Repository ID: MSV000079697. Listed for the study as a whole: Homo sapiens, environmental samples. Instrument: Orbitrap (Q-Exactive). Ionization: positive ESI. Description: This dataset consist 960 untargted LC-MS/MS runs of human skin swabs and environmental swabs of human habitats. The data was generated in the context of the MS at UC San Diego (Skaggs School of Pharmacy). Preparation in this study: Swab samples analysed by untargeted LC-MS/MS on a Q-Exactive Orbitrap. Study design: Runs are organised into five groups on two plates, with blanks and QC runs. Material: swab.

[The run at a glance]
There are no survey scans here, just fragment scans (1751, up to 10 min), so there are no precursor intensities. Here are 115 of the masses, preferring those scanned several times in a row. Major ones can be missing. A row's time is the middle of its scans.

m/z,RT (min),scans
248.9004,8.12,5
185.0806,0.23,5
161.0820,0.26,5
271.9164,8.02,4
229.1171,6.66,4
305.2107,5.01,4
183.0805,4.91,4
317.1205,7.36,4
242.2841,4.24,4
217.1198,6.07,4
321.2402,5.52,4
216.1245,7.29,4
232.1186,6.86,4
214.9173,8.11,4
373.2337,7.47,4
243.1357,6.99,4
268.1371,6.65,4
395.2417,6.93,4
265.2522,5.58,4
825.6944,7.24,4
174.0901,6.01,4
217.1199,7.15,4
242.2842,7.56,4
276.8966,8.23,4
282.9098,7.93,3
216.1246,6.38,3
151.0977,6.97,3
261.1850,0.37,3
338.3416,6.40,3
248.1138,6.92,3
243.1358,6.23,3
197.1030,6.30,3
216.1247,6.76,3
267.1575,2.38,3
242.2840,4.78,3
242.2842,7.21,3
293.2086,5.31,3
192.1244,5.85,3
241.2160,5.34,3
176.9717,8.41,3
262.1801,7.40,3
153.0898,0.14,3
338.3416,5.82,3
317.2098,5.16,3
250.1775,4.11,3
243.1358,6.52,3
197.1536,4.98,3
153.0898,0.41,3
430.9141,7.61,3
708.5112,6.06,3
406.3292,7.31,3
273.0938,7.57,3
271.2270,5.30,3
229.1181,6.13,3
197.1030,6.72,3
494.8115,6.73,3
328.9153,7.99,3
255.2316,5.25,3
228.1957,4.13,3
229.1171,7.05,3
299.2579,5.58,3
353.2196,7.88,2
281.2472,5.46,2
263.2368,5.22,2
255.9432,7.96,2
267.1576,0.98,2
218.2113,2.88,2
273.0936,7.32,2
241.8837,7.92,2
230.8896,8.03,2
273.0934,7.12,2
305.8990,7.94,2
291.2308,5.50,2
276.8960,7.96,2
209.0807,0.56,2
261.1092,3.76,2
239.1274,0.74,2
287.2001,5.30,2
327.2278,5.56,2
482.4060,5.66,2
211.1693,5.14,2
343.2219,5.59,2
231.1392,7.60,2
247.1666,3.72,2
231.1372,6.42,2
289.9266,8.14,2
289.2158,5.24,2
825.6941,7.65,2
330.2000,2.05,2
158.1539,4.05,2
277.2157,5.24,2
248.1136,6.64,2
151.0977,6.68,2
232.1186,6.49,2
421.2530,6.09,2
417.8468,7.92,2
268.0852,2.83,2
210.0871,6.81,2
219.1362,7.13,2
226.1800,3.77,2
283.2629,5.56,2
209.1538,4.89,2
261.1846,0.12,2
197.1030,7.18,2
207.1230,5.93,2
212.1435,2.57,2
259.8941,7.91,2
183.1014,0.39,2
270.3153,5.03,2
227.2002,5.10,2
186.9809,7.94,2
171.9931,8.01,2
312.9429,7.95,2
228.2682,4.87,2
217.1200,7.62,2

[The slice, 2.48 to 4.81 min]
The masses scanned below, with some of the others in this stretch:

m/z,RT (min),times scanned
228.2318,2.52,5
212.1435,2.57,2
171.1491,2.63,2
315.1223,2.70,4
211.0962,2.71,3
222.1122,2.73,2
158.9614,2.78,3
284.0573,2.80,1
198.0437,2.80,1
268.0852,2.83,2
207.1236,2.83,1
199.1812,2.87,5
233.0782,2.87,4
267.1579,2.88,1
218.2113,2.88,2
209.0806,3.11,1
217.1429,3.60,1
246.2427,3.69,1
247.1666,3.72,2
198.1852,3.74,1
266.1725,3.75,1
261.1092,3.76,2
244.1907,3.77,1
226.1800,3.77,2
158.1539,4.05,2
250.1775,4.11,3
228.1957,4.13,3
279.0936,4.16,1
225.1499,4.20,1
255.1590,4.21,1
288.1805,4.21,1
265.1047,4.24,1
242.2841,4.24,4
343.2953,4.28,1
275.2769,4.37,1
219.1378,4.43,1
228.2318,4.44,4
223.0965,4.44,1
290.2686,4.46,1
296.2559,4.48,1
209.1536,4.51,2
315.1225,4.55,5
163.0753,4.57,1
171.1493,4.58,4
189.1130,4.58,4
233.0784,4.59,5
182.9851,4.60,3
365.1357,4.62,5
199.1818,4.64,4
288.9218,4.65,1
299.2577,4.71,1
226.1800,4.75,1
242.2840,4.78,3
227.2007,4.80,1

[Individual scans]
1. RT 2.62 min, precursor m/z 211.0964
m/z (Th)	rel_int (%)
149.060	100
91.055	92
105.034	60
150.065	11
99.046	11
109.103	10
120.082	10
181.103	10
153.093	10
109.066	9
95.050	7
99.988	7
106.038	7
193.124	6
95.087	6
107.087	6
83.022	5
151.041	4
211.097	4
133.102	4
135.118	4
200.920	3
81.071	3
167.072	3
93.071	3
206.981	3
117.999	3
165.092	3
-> Ranked ion formulas (unconfirmed): C11H15O4+, score 0.86. The first would be C11H14O4 as [M+H]+. Assuming C11H15O4+: fragments: 149.060 C9H9O2+, 107.087 C8H11+, 105.034 C7H5O+, 95.087 C7H11+, 95.050 C6H7O+, 91.055 C7H7+.

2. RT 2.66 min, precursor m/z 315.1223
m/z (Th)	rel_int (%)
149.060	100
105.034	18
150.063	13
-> [M+H]+ of C18H18O5; probably Diethylene glycol dibenzoate, O=C(OCCOCCOC(=O)c1ccccc1)c1ccccc1 or a near isomer. Estimated probability 0.89.
Chance of each structure for C18H18O5 [M+H]+:
Diethylene glycol dibenzoate, O=C(OCCOCCOC(=O)c1ccccc1)c1ccccc1, p=42%
none of these, p=58%
Fragment ions:
105.034 C7H5O+
149.060 C9H9O2+

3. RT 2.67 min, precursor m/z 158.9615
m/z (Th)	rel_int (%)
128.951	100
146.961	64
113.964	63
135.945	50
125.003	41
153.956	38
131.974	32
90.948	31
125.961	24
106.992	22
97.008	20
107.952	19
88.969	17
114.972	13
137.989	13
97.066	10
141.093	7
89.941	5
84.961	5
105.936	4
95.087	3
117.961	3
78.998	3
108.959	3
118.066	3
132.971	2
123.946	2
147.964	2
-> Reads as salt cluster ion. Estimated probability 0.80.

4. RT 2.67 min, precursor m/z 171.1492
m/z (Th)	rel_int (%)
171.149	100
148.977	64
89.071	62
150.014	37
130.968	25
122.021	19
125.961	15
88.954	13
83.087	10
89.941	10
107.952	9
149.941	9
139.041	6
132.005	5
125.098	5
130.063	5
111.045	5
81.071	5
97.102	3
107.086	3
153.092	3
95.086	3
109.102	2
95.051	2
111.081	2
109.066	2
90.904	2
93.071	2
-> Ion formula C9H19N2O+; adduct and structure open. This scan alone may not settle the call. Some main peaks are unassigned, so the spectrum may be mixed.

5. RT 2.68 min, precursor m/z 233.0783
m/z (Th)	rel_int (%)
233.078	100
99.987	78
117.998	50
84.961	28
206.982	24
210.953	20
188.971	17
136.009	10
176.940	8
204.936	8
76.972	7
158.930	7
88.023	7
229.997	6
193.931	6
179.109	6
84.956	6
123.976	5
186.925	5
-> Ion formula C11H14NaO4+; adduct and structure open. This ion alone may not settle the call. Some main peaks are unassigned, so the spectrum may be mixed.

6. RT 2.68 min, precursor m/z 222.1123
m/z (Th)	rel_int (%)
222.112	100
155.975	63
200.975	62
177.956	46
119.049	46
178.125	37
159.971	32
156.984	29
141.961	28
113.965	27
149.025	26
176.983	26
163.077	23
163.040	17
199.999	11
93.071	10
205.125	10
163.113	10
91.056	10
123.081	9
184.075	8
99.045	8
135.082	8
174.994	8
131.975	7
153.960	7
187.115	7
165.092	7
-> Ion formula C12H16NO3+; adduct and structure open. This scan alone may not settle the call. Some main peaks are unassigned, so the spectrum may be mixed.

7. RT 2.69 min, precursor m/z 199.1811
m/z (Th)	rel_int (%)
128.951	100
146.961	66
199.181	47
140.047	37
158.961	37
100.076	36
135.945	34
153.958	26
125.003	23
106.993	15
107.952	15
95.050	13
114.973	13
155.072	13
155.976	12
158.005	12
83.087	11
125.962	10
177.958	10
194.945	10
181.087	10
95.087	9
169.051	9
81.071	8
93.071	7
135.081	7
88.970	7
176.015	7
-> Tentative composition C11H23N2O+. This spectrum alone may not be enough to confirm it. Some main peaks are unassigned, so the spectrum may be mixed.

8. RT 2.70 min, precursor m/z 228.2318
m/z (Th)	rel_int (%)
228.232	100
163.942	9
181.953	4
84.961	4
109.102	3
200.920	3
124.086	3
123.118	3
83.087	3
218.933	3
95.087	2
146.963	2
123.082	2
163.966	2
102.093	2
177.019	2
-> Tentative composition C14H30NO+. This scan alone may not settle the call.

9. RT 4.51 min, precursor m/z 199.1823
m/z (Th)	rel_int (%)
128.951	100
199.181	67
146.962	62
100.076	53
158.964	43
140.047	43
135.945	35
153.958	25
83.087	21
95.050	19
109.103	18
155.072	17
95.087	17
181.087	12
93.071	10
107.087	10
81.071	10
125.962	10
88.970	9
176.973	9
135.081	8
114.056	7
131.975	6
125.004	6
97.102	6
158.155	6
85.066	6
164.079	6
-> Low-mass fragments fit 100.076 C5H10NO+.

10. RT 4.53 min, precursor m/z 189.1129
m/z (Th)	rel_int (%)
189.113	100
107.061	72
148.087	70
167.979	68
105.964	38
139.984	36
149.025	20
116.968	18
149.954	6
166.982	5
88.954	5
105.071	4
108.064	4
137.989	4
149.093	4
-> Tentative composition C10H13N4+. This spectrum alone may not be enough to confirm it.

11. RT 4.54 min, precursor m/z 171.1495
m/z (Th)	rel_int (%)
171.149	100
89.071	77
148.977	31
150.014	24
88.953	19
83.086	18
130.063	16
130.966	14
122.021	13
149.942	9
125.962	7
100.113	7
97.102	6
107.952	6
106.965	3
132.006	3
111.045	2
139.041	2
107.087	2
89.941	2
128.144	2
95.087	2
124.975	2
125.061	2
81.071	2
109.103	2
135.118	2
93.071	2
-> Ion formula C9H19N2O+; adduct and structure open. This scan alone may not settle the call.

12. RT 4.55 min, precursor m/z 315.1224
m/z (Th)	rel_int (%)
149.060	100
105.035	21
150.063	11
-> [M+H]+ of C18H18O5; probably Diethylene glycol dibenzoate, O=C(OCCOCCOC(=O)c1ccccc1)c1ccccc1 or a near isomer. Estimated probability 0.89.
Chance of each structure for C18H18O5 [M+H]+:
Diethylene glycol dibenzoate, O=C(OCCOCCOC(=O)c1ccccc1)c1ccccc1, p=42%
none of these, p=58%
Fragment ions:
149.060 C9H9O2+

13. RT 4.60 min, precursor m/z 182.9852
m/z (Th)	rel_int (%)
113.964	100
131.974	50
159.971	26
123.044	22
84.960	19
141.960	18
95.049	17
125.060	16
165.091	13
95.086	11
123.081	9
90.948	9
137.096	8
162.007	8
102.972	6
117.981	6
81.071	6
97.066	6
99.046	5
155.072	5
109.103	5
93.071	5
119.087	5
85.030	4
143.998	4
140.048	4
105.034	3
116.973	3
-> Probably not a sample metabolite as such: iron adduct ion, FeC5H7N2O2+. Estimated probability 0.78.

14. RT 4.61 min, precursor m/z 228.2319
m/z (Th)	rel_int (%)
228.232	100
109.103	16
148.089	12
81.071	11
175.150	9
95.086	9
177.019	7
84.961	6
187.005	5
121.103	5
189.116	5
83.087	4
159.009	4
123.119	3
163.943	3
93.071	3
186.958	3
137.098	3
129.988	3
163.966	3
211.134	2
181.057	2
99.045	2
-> Tentative composition C14H30NO+.

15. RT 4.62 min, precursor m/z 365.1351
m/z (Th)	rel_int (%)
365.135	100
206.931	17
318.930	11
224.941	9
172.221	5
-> Ion formula C20H22NaO5+; adduct and structure open. This ion alone may not settle the call.

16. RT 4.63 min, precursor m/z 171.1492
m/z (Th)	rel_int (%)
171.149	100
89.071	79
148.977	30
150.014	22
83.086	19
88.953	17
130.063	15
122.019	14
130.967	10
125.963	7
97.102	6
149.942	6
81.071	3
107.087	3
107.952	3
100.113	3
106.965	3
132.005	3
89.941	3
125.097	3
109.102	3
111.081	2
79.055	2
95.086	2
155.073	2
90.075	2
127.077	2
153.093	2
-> Ion C9H19N2O+, likely [M+H]+ of C9H18N2O; structure open.

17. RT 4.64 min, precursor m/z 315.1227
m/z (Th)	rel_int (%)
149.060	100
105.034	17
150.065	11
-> [M+H]+ of C18H18O5; probably Diethylene glycol dibenzoate, O=C(OCCOCCOC(=O)c1ccccc1)c1ccccc1 or a near isomer. Estimated probability 0.89.
Chance of each structure for C18H18O5 [M+H]+:
Diethylene glycol dibenzoate, O=C(OCCOCCOC(=O)c1ccccc1)c1ccccc1, p=42%
none of these, p=58%
Fragment ions:
105.034 C7H5O+
149.060 C9H9O2+

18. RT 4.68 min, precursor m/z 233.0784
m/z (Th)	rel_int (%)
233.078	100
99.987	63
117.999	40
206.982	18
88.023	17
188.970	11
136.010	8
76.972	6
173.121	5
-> Ion formula C11H14NaO4+; adduct and structure open. This ion alone may not settle the call. Some main peaks are unassigned, so the spectrum may be mixed.

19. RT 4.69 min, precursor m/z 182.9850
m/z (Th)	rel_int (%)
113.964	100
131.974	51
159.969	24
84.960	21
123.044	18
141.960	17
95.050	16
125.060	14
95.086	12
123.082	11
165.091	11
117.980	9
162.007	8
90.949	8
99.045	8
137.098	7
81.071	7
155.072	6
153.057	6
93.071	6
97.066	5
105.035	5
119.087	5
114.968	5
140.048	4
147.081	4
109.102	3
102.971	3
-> Reads as inorganic or metal-containing ion. Estimated probability 0.80.

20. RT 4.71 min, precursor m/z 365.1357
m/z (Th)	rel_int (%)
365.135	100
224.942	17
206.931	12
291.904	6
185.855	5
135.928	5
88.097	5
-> Tentative composition C20H22NaO5+. This ion alone may not settle the call.

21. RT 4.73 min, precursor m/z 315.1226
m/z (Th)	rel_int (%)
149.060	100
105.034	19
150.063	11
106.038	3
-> [M+H]+ of C18H18O5; probably Diethylene glycol dibenzoate, O=C(OCCOCCOC(=O)c1ccccc1)c1ccccc1 or a near isomer. Estimated probability 0.89.
Chance of each structure for C18H18O5 [M+H]+:
Diethylene glycol dibenzoate, O=C(OCCOCCOC(=O)c1ccccc1)c1ccccc1, p=42%
none of these, p=58%
Fragment ions:
105.034 C7H5O+
149.060 C9H9O2+

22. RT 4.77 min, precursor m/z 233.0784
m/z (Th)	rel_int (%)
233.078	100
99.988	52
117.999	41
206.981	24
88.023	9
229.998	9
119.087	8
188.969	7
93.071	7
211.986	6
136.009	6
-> Ion formula C11H14NaO4+; adduct and structure open. This ion alone may not settle the call. Some main peaks are unassigned, so the spectrum may be mixed.

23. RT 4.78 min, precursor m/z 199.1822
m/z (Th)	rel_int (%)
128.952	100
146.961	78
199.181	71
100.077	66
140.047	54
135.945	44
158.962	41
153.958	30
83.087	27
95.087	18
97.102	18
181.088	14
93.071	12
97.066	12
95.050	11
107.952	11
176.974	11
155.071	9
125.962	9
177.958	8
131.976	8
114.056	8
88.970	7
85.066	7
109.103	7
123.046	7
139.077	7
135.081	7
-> Low-mass fragments fit 97.102 C7H13+.

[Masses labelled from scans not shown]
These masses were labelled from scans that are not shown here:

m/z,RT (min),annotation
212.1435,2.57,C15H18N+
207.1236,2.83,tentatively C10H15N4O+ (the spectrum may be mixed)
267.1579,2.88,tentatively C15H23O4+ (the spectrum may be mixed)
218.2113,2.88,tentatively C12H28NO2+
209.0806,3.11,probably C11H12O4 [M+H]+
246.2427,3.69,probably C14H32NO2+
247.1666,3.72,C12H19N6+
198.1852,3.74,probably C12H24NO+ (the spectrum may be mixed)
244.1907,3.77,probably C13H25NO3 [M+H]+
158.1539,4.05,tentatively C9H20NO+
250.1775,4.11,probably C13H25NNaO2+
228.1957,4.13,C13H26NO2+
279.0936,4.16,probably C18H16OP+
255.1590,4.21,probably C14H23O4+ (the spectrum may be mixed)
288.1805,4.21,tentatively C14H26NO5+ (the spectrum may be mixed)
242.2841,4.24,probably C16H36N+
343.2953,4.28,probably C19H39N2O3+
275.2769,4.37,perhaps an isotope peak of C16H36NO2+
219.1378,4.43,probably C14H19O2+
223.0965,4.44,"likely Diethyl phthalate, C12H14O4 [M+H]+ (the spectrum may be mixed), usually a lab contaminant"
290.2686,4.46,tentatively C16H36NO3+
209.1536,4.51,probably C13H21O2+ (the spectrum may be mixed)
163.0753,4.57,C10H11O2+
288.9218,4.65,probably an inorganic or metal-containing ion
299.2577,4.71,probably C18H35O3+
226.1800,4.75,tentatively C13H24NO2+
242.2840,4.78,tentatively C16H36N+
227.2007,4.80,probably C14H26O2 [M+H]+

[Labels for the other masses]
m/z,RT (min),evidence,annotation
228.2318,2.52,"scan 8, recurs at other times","tentatively C14H30NO+ (perhaps background, or a peak's tail)"
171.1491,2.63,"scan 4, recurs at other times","probably C9H19N2O+ (the spectrum may be mixed) (perhaps background, or a peak's tail)"
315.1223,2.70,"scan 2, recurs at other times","likely Diethylene glycol dibenzoate or an isomer, C18H18O5 [M+H]+, usually a lab contaminant (perhaps background, or a peak's tail)"
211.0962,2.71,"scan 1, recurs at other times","unknown (perhaps background, or a peak's tail)"
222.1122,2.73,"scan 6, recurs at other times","probably C12H16NO3+ (the spectrum may be mixed) (perhaps background, or a peak's tail)"
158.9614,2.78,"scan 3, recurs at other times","probably a salt cluster ion (perhaps background, or a peak's tail)"
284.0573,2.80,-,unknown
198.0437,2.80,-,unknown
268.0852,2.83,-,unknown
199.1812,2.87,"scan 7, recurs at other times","tentatively C11H23N2O+ (the spectrum may be mixed) (perhaps background, or a peak's tail)"
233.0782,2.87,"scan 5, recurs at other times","probably C11H14NaO4+ (the spectrum may be mixed) (perhaps background, or a peak's tail)"
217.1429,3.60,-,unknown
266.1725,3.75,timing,probably [M+Na]+ of the molecule that gives 244.1907 (C13H25NO3)
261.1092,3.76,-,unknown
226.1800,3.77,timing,probably [M+H-H2O]+ of the molecule that gives 244.1907 (C13H25NO3)
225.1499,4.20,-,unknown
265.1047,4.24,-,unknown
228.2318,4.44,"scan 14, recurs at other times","tentatively C14H30NO+ (perhaps background, or a peak's tail)"
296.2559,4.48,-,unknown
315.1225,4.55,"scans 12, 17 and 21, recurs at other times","likely Diethylene glycol dibenzoate or an isomer, C18H18O5 [M+H]+, usually a lab contaminant (perhaps background, or a peak's tail)"
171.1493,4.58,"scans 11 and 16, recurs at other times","probably C9H18N2O [M+H]+ (perhaps background, or a peak's tail)"
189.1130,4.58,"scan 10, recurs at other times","tentatively C10H13N4+ (perhaps background, or a peak's tail)"
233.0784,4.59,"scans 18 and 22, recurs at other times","probably C11H14NaO4+ (the spectrum may be mixed) (perhaps background, or a peak's tail)"
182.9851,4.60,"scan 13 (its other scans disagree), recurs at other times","probably an iron adduct ion (perhaps background, or a peak's tail)"
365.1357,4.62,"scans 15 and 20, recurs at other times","probably C20H22NaO5+ (perhaps background, or a peak's tail)"
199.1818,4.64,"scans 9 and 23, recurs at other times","unknown (perhaps background, or a peak's tail)"

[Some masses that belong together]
- At 3.77 min, 3 masses probably come from one molecule, C13H25NO3: 244.1907 [M+H]+, 266.1725 [M+Na]+ and 226.1800 [M+H-H2O]+.